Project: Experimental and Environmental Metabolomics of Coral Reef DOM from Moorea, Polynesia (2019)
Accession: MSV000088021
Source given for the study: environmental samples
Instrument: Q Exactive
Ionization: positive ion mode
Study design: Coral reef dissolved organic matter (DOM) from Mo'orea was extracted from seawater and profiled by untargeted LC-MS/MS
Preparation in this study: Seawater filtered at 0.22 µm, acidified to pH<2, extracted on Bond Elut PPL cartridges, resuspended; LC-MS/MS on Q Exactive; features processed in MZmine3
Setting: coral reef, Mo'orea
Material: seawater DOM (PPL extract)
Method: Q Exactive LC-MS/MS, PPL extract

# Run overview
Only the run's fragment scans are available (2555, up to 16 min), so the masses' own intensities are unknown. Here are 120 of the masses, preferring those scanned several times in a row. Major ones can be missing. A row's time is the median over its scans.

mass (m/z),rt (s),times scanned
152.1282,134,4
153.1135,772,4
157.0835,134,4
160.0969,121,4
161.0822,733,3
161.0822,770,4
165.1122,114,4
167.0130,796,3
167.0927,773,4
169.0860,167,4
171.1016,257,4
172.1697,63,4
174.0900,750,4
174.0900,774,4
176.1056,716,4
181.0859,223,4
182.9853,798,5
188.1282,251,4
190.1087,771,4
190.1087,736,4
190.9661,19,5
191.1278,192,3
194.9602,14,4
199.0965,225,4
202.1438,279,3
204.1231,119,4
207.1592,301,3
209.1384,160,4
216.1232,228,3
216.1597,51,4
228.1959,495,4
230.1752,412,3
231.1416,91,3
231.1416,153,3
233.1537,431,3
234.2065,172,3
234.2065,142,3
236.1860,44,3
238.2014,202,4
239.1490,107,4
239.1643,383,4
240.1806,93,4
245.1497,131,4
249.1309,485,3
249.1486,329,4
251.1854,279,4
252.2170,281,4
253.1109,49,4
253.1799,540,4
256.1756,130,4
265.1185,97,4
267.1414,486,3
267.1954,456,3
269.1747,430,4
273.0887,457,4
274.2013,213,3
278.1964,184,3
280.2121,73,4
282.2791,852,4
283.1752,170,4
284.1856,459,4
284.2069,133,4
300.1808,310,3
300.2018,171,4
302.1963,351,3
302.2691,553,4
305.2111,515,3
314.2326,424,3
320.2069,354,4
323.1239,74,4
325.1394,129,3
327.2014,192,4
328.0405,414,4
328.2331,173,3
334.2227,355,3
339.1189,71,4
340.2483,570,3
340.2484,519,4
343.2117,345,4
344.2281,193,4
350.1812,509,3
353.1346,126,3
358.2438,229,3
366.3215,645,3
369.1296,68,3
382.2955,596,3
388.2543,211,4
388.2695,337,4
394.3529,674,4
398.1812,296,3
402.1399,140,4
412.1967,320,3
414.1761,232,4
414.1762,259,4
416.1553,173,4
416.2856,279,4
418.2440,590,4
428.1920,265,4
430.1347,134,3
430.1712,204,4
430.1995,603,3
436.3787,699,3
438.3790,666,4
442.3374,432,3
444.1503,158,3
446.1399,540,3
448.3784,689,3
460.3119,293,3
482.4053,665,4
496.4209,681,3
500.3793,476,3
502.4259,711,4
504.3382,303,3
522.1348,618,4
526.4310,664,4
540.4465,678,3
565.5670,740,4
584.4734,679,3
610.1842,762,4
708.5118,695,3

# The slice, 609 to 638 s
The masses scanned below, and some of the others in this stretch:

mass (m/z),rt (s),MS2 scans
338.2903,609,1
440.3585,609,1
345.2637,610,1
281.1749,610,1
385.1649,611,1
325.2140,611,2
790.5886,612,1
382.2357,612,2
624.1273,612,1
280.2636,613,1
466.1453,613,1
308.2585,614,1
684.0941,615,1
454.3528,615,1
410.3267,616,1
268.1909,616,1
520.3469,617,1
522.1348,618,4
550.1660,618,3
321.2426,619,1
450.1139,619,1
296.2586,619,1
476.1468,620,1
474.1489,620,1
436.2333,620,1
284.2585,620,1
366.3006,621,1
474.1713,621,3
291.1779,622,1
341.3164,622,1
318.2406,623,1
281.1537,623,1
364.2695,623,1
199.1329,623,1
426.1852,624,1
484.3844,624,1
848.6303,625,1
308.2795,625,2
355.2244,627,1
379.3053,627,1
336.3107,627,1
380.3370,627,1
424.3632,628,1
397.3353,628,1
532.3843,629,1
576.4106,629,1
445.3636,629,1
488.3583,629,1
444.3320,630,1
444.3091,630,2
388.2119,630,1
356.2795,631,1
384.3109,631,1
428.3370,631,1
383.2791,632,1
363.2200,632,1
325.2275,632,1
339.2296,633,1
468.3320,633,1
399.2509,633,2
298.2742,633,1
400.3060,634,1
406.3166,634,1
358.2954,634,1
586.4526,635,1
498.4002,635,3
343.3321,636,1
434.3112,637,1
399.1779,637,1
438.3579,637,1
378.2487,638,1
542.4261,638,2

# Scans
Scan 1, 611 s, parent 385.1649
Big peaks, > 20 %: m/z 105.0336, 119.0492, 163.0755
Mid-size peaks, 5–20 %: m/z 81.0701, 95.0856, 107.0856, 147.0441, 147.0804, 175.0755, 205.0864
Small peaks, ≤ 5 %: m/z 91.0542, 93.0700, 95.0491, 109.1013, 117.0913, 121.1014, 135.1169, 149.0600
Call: Fragments: 163.0755 C10H11O2+, 147.0441 C9H7O2+, 119.0492 C8H7O+, 105.0336 C7H5O+. Composition C22H25O6+; not identified further.

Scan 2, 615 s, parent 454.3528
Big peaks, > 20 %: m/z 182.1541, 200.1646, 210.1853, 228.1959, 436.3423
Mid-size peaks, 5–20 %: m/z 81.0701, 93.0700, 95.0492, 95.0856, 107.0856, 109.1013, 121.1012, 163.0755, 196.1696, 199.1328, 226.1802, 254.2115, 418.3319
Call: Fragments: 436.3423 C26H46NO4+, 418.3319 C26H44NO3+, 228.1959 C13H26NO2+, 210.1853 C13H24NO+, 200.1646 C11H22NO2+, 182.1541 C11H20NO+. Likely formula C26H47NO5 ([M+H]+, ion C26H48NO5+).

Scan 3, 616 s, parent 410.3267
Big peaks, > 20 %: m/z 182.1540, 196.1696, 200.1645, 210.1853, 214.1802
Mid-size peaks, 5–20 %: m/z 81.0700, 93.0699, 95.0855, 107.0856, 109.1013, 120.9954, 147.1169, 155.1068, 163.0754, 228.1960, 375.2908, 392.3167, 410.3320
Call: Composition C24H44NO4+; not identified further.

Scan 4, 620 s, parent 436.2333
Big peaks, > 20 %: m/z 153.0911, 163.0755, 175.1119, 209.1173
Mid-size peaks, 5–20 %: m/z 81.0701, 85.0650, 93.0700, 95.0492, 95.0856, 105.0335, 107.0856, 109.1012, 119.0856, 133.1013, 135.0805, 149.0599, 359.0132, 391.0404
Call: Assigned ions: 209.1173 C12H17O3+, 175.1119 C12H15O+, 163.0755 C10H11O2+, 153.0911 C9H13O2+. Best ion formula, uncertain: C23H34NO7+.

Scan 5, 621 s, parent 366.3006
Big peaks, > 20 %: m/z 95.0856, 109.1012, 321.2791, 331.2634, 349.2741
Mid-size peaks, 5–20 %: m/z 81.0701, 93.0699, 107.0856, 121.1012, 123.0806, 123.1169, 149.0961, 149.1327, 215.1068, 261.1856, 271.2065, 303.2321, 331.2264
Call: Fragments: 349.2741 C22H37O3+, 331.2634 C22H35O2+, 321.2791 C21H37O2+, 303.2321 C20H31O2+, 109.1012 C8H13+, 95.0856 C7H11+. Composition C22H40NO3+; not identified further.

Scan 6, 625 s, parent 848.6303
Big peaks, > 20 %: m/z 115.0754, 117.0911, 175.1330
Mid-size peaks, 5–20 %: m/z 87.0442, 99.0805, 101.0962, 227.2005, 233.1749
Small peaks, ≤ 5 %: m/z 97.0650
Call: Assigned product ions: 233.1749 C12H25O4+, 175.1330 C9H19O3+, 117.0911 C6H13O2+, 115.0754 C6H11O2+. Likely CC(O)COC(C)COC(C)COC(C)COC(C)COC(C)COC(C)COC(C)COC(C)COC(C)COC(C)COC(C)COC(C)COC(C)CO (C42H86O15, [M+NH4]+). Class: Organooxygen compounds.
Candidates for C42H86O15 [M+NH4]+, with the chance of each: CC(O)COC(C)COC(C)COC(C)COC(C)COC(C)COC(C)COC(C)COC(C)COC(C)COC(C)COC(C)COC(C)COC(C)CO, p=0.78 | something else, p=0.22

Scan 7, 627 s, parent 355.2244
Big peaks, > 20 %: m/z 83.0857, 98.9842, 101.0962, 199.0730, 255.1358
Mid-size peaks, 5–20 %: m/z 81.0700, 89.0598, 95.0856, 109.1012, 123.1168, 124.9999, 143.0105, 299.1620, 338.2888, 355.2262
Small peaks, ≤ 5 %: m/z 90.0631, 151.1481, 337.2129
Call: Fragments: 255.1358 C10H24O5P+, 199.0730 C6H16O5P+, 101.0962 C6H13O+, 98.9842 H4O4P+. Likely formula C16H35O6P ([M+H]+, ion C16H36O6P+). Class: Organic phosphoric acids and derivatives.
Candidates for C16H35O6P [M+H]+, with the chance of each: CCCCOCCOP(=O)(OCCCC)OCCOCCCC (in silico), p=0.22 | something else, p=0.78

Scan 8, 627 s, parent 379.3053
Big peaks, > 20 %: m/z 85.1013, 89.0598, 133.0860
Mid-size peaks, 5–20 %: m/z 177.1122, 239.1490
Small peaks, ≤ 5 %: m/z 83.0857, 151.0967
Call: Assigned product ions: 133.0860 C6H13O3+, 89.0598 C4H9O2+. Composition C20H43O6+; not identified further. Class: Organooxygen compounds.

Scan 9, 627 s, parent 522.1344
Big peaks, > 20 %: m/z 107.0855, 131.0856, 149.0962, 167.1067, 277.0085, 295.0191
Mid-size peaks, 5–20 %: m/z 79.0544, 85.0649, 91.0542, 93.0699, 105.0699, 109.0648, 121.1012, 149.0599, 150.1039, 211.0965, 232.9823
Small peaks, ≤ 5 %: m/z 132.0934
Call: Small ions: 167.1067 C10H15O2+, 149.0962 C10H13O+, 131.0856 C10H11+, 121.1012 C9H13+, 107.0855 C8H11+.

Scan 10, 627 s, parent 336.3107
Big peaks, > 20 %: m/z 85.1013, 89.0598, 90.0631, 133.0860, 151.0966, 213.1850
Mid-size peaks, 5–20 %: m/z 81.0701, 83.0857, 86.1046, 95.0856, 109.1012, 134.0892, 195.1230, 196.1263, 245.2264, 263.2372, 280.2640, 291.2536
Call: Mass differences fit C2H7N to 291.2536. Assigned ions: 291.2536 C16H35O4+, 151.0966 C6H15O4+, 95.0856 C7H11+, 85.1013 C6H13+. [M+NH4]+ of C18H38O4; probably Triethylene Glycol Monododecyl Ether, CCCCCCCCCCCCOCCOCCOCCO or a near isomer.
Candidates for C18H38O4 [M+NH4]+, with the chance of each: Triethylene Glycol Monododecyl Ether, CCCCCCCCCCCCOCCOCCOCCO, p=0.30 | something else, p=0.70

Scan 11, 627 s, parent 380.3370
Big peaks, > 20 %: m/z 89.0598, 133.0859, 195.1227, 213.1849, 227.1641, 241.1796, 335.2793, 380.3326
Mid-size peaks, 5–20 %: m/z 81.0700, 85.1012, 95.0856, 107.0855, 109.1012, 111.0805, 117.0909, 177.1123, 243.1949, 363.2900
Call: Mass differences fit C2H7N to 335.2793. Small ions: 133.0859 C6H13O3+, 95.0856 C7H11+, 89.0598 C4H9O2+, 85.1012 C6H13+, 81.0700 C6H9+.

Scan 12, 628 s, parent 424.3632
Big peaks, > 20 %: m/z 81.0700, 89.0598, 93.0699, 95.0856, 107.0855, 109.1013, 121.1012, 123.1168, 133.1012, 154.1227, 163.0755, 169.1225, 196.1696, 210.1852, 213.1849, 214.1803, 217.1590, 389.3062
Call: Composition C22H50NO6+; not identified further. Class: Organooxygen compounds. A better scan would help confirm this.

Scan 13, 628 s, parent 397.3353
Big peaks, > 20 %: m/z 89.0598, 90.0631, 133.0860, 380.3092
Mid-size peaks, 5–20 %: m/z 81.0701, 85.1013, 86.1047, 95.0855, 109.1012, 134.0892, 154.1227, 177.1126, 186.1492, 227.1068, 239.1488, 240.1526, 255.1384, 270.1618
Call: Mass differences fit NH3 to 380.3092. Tentatively 2-[2-[2-[2-(2-decoxyethoxy)ethoxy]ethoxy]ethoxy]ethanol, CCCCCCCCCCOCCOCCOCCOCCOCCO or a related isomer (C20H42O6, [M+NH4]+). Class: Organooxygen compounds. The selected precursor is its M+1 isotope peak.

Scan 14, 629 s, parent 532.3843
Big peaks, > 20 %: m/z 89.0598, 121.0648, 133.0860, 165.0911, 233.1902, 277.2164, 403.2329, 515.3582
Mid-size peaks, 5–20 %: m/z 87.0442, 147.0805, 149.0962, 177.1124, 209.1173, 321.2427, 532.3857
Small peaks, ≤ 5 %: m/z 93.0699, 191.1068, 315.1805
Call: Mass differences fit NH3 to 515.3582. Assigned product ions: 277.2164 C18H29O2+, 121.0648 C8H9O+. Likely CC(C)(C)CC(C)(C)c1ccc(OCCOCCOCCOCCOCCOCCOCCO)cc1 (C28H50O8, [M+NH4]+). Class: Benzene and substituted derivatives.
Candidates for C28H50O8 [M+NH4]+, with the chance of each: CC(C)(C)CC(C)(C)c1ccc(OCCOCCOCCOCCOCCOCCOCCO)cc1, p=0.78 | something else, p=0.22

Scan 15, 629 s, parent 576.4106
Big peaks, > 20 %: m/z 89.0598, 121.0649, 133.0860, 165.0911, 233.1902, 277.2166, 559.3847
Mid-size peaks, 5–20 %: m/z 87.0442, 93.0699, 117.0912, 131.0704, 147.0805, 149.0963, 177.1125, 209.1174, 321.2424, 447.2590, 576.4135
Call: Mass differences fit NH3 to 559.3847. Fragments: 277.2166 C18H29O2+, 133.0860 C6H13O3+, 121.0649 C8H9O+, 89.0598 C4H9O2+. [M+NH4]+ of C30H54O9; best candidate, uncertain: Anapoe-X-114, CC(C)(C)CC(C)(C)c1ccc(OCCOCCOCCOCCOCCOCCOCCOCCO)cc1.
Candidates for C30H54O9 [M+NH4]+, with the chance of each: Anapoe-X-114, CC(C)(C)CC(C)(C)c1ccc(OCCOCCOCCOCCOCCOCCOCCOCCO)cc1, p=0.52 | CCCCCCCCc1ccc(OCCOCCOCCOCCOCCOCCOCCOCCO)cc1, p=0.11 | something else, p=0.37

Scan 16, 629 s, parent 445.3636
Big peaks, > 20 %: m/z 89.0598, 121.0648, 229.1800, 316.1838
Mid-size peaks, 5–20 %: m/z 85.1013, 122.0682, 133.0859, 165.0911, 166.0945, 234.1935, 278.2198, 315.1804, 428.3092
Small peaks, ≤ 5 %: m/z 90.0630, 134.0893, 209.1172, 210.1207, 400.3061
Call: Best ion formula, uncertain: C24H49N2O5+. This ion alone may not settle the call.

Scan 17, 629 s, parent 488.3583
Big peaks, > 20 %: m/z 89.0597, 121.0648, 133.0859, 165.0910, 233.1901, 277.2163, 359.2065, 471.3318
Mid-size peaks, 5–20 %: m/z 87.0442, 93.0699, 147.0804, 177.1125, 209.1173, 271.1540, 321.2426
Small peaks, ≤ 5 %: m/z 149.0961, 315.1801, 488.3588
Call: Mass differences fit NH3 to 471.3318. Fragments: 359.2065 C18H31O7+, 165.0910 C10H13O2+, 121.0648 C8H9O+. Likely CC(C)(C)CC(C)(C)c1ccc(OCCOCCOCCOCCOCCOCCO)cc1 (C26H46O7, [M+NH4]+). Class: Benzene and substituted derivatives.
Candidates for C26H46O7 [M+NH4]+, with the chance of each: CC(C)(C)CC(C)(C)c1ccc(OCCOCCOCCOCCOCCOCCO)cc1, p=0.78 | something else, p=0.22

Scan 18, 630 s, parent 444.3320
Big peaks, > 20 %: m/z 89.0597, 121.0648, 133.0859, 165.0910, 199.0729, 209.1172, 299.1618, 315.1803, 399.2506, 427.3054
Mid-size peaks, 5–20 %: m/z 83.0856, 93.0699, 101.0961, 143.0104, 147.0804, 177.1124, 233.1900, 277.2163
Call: Mass differences fit NH3 to 427.3054. Peaks explained: 315.1803 C16H27O6+, 165.0910 C10H13O2+, 121.0648 C8H9O+. Tentatively CC(C)(C)CC(C)(C)c1ccc(OCCOCCOCCOCCOCCO)cc1 or a related isomer (C24H42O6, [M+NH4]+). Class: Benzene and substituted derivatives.
Candidates for C24H42O6 [M+NH4]+, with the chance of each: CC(C)(C)CC(C)(C)c1ccc(OCCOCCOCCOCCOCCO)cc1, p=0.35 | something else, p=0.65

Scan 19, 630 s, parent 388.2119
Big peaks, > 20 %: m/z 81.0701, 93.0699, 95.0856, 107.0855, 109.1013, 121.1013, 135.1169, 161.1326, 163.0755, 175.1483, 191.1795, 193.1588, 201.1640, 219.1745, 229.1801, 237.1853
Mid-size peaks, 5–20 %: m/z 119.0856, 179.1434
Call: Fragments: 237.1853 C15H25O2+, 219.1745 C15H23O+, 191.1795 C14H23+, 135.1169 C10H15+. Best ion formula, uncertain: C22H30NO5+.

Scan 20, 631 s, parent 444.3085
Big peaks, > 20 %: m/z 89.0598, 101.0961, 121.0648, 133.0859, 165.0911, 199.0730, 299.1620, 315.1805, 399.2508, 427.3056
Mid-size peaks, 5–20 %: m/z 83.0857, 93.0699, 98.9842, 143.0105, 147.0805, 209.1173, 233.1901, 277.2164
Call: Mass differences fit C2H7N to 399.2508. Best ion formula, uncertain: C20H47NO7P+. A better scan would help confirm this.

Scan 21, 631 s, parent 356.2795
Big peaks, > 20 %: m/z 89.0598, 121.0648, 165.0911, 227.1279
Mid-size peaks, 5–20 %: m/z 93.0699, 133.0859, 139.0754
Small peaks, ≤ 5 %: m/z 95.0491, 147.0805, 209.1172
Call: Assigned ions: 227.1279 C12H19O4+, 165.0911 C10H13O2+, 121.0648 C8H9O+. Composition C20H38NO4+; not identified further. Class: Benzene and substituted derivatives.

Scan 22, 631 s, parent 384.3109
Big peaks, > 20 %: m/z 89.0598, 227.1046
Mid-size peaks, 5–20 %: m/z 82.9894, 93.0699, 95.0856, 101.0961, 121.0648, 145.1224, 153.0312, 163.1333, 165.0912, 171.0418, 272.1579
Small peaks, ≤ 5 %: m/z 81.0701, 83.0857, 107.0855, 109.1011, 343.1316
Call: Assigned product ions: 163.1333 C8H19O3+, 145.1224 C8H17O2+. Best ion formula, uncertain: C22H42NO4+.

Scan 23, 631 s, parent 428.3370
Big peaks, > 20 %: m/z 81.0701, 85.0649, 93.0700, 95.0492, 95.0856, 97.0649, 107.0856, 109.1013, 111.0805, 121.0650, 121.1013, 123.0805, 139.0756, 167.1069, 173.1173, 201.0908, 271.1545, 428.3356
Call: Assigned ions: 271.1545 C14H23O5+, 173.1173 C9H17O3+, 167.1069 C10H15O2+, 107.0856 C8H11+, 95.0492 C6H7O+, 93.0700 C7H9+. Best ion formula, uncertain: C24H46NO5+.

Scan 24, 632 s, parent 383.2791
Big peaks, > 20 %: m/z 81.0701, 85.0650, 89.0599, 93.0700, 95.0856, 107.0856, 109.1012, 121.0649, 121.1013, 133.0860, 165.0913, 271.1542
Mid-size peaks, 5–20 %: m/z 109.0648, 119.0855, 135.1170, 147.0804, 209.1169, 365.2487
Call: Fragment formulas: 271.1542 C14H23O5+, 165.0913 C10H13O2+, 121.0649 C8H9O+. Tentatively Triton X-45(n=4), CC(C)(C)CC(C)(C)c1ccc(OCCOCCOCCOCCO)cc1 or a related isomer (C22H38O5, [M+H]+).
Candidates for C22H38O5 [M+H]+, with the chance of each: Triton X-45(n=4), CC(C)(C)CC(C)(C)c1ccc(OCCOCCOCCOCCO)cc1, p=0.15 | something else, p=0.85

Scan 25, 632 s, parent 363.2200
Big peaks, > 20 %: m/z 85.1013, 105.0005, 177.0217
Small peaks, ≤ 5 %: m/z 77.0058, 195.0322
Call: Fragment formulas: 177.0217 C6H9O4S+, 105.0005 C3H5O2S+, 85.1013 C6H13+. Likely formula C18H34O5S ([M+H]+, ion C18H35O5S+). Class: Carboxylic acids and derivatives.
Candidates for C18H34O5S [M+H]+, with the chance of each: CCCCCCCCCCCCOC(=O)CCS(=O)CCC(=O)O (in silico), p=0.12 | something else, p=0.88

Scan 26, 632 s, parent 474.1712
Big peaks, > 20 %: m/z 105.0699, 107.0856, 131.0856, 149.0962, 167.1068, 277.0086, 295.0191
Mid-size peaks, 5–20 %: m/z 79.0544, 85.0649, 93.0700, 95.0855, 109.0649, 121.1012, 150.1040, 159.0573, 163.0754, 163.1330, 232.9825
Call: Small ions: 167.1068 C10H15O2+, 149.0962 C10H13O+, 131.0856 C10H11+, 107.0856 C8H11+, 105.0699 C8H9+.

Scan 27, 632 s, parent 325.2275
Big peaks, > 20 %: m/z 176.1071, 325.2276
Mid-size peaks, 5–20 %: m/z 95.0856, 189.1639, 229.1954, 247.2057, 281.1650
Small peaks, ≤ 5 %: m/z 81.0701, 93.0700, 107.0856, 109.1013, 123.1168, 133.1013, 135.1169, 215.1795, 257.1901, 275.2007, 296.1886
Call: Assigned ions: 281.1650 C18H21N2O+, 229.1954 C17H25+, 189.1639 C14H21+, 176.1071 C11H14NO+. Composition C21H29N2O+; not identified further. Class: Benzene and substituted derivatives.

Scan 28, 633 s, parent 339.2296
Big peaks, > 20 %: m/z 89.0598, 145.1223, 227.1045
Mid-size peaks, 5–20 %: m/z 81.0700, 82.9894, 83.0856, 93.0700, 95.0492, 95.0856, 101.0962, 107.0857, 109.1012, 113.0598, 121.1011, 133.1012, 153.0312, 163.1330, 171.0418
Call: Best ion formula, uncertain: C16H36O5P+. A better scan would help confirm this.

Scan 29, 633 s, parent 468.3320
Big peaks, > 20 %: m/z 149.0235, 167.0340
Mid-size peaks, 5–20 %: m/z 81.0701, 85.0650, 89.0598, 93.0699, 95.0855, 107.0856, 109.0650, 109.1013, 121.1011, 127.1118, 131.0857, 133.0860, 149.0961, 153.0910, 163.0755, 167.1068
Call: Likely formula C26H42O6 ([M+NH4]+, ion C26H46NO6+). A better scan would help confirm this.

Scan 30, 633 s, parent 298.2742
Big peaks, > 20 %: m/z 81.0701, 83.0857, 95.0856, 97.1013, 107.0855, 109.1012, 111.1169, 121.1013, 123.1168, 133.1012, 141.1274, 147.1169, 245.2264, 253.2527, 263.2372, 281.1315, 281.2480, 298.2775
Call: Assigned ions: 141.1274 C9H17O+, 97.1013 C7H13+, 95.0856 C7H11+, 81.0701 C6H9+. Composition C18H36NO2+; not identified further. Class: Fatty Acyls.

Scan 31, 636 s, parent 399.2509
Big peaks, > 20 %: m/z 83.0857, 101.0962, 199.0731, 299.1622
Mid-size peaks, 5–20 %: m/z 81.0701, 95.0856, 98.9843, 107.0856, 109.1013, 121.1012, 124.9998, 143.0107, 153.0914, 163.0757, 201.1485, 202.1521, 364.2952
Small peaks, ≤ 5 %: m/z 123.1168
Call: [M+H]+ of C18H39O7P. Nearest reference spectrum Tri(butoxyethyl)phosphate, CCCCOCCOP(=O)(OCCOCCCC)OCCOCCCC; the fit is partial, so an isomer is as likely. (Organic acids and derivatives > Organic phosphoric acids and derivatives)

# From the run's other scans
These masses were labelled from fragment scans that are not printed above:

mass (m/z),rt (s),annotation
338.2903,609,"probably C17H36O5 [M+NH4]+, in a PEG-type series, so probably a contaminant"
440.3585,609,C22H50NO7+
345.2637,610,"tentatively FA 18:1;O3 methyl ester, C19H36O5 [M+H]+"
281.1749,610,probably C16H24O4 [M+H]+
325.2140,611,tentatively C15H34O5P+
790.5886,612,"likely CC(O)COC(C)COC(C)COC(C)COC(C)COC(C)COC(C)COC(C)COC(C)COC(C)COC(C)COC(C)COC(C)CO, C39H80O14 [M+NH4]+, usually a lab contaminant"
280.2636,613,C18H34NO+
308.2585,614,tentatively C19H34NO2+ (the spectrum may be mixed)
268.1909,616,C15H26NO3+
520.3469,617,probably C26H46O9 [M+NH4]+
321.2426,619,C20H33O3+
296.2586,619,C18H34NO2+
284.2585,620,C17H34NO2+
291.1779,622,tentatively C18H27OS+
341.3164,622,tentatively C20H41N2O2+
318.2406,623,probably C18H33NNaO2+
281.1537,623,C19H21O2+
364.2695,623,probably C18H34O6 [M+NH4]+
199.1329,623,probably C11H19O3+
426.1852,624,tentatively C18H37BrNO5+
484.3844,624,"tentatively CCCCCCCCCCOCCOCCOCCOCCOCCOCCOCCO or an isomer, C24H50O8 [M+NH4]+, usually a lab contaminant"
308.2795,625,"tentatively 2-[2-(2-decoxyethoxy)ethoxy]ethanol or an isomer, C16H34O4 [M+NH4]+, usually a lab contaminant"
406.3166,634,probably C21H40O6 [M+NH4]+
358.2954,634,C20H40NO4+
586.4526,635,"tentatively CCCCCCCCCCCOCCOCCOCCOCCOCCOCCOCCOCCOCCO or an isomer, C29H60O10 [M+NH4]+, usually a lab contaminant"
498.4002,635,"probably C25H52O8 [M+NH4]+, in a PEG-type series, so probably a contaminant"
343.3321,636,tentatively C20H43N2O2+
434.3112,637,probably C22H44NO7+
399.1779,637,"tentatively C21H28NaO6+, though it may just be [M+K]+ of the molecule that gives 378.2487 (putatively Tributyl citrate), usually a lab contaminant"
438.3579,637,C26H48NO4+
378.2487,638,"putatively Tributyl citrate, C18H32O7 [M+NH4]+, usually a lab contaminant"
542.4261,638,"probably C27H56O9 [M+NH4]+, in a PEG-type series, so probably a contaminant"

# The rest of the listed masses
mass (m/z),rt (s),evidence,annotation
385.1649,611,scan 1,C22H25O6+
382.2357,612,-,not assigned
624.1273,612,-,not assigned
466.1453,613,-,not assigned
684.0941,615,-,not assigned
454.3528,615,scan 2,probably C26H47NO5 [M+H]+
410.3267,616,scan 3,C24H44NO4+
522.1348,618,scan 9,not assigned
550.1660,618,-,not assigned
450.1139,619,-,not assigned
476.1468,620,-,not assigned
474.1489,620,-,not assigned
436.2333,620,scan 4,tentatively C23H34NO7+
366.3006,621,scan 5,C22H40NO3+
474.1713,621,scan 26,not assigned
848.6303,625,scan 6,"likely CC(O)COC(C)COC(C)COC(C)COC(C)COC(C)COC(C)COC(C)COC(C)COC(C)COC(C)COC(C)COC(C)COC(C)CO, C42H86O15 [M+NH4]+, usually a lab contaminant"
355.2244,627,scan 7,probably C16H35O6P [M+H]+
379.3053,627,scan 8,C20H43O6+
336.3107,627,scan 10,"likely Triethylene Glycol Monododecyl Ether or an isomer, C18H38O4 [M+NH4]+, usually a lab contaminant"
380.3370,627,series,"likely a PEG-type polymer or detergent, in a series with steps of C2H4O"
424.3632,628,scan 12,"probably C22H50NO6+, in a PEG-type series, so probably a contaminant"
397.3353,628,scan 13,perhaps an isotope peak of C20H46NO6+
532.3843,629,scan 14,"likely CC(C)(C)CC(C)(C)c1ccc(OCCOCCOCCOCCOCCOCCOCCO)cc1, C28H50O8 [M+NH4]+, usually a lab contaminant"
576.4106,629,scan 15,"tentatively Anapoe-X-114, C30H54O9 [M+NH4]+, usually a lab contaminant"
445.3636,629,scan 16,tentatively C24H49N2O5+
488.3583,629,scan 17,"likely CC(C)(C)CC(C)(C)c1ccc(OCCOCCOCCOCCOCCOCCO)cc1, C26H46O7 [M+NH4]+, usually a lab contaminant"
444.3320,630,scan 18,"tentatively CC(C)(C)CC(C)(C)c1ccc(OCCOCCOCCOCCOCCO)cc1 or an isomer, C24H42O6 [M+NH4]+, usually a lab contaminant"
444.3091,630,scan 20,tentatively C20H47NO7P+
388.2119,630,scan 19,tentatively C22H30NO5+
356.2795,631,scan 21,"C20H38NO4+, in a PEG-type series, so probably a contaminant"
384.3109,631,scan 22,tentatively C22H42NO4+
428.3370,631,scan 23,tentatively C24H46NO5+
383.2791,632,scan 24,"tentatively Triton X-45(n=4) or an isomer, C22H38O5 [M+H]+, usually a lab contaminant"
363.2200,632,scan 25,probably C18H34O5S [M+H]+
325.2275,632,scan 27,C21H29N2O+
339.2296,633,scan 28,tentatively C16H36O5P+
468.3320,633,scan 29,probably C26H42O6 [M+NH4]+
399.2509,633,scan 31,"tentatively Tri(butoxyethyl)phosphate or an isomer, C18H39O7P [M+H]+, usually a lab contaminant"
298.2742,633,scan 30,C18H36NO2+
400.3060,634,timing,"probably [M+NH4]+ of the molecule that gives 383.2791 (tentatively Triton X-45(n=4) or an isomer), usually a lab contaminant"

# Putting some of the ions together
- At 632 s, 2 masses probably come from one molecule, tentatively Triton X-45(n=4) or an isomer (C22H38O5), usually a lab contaminant: 383.2791 [M+H]+ and 400.3060 [M+NH4]+.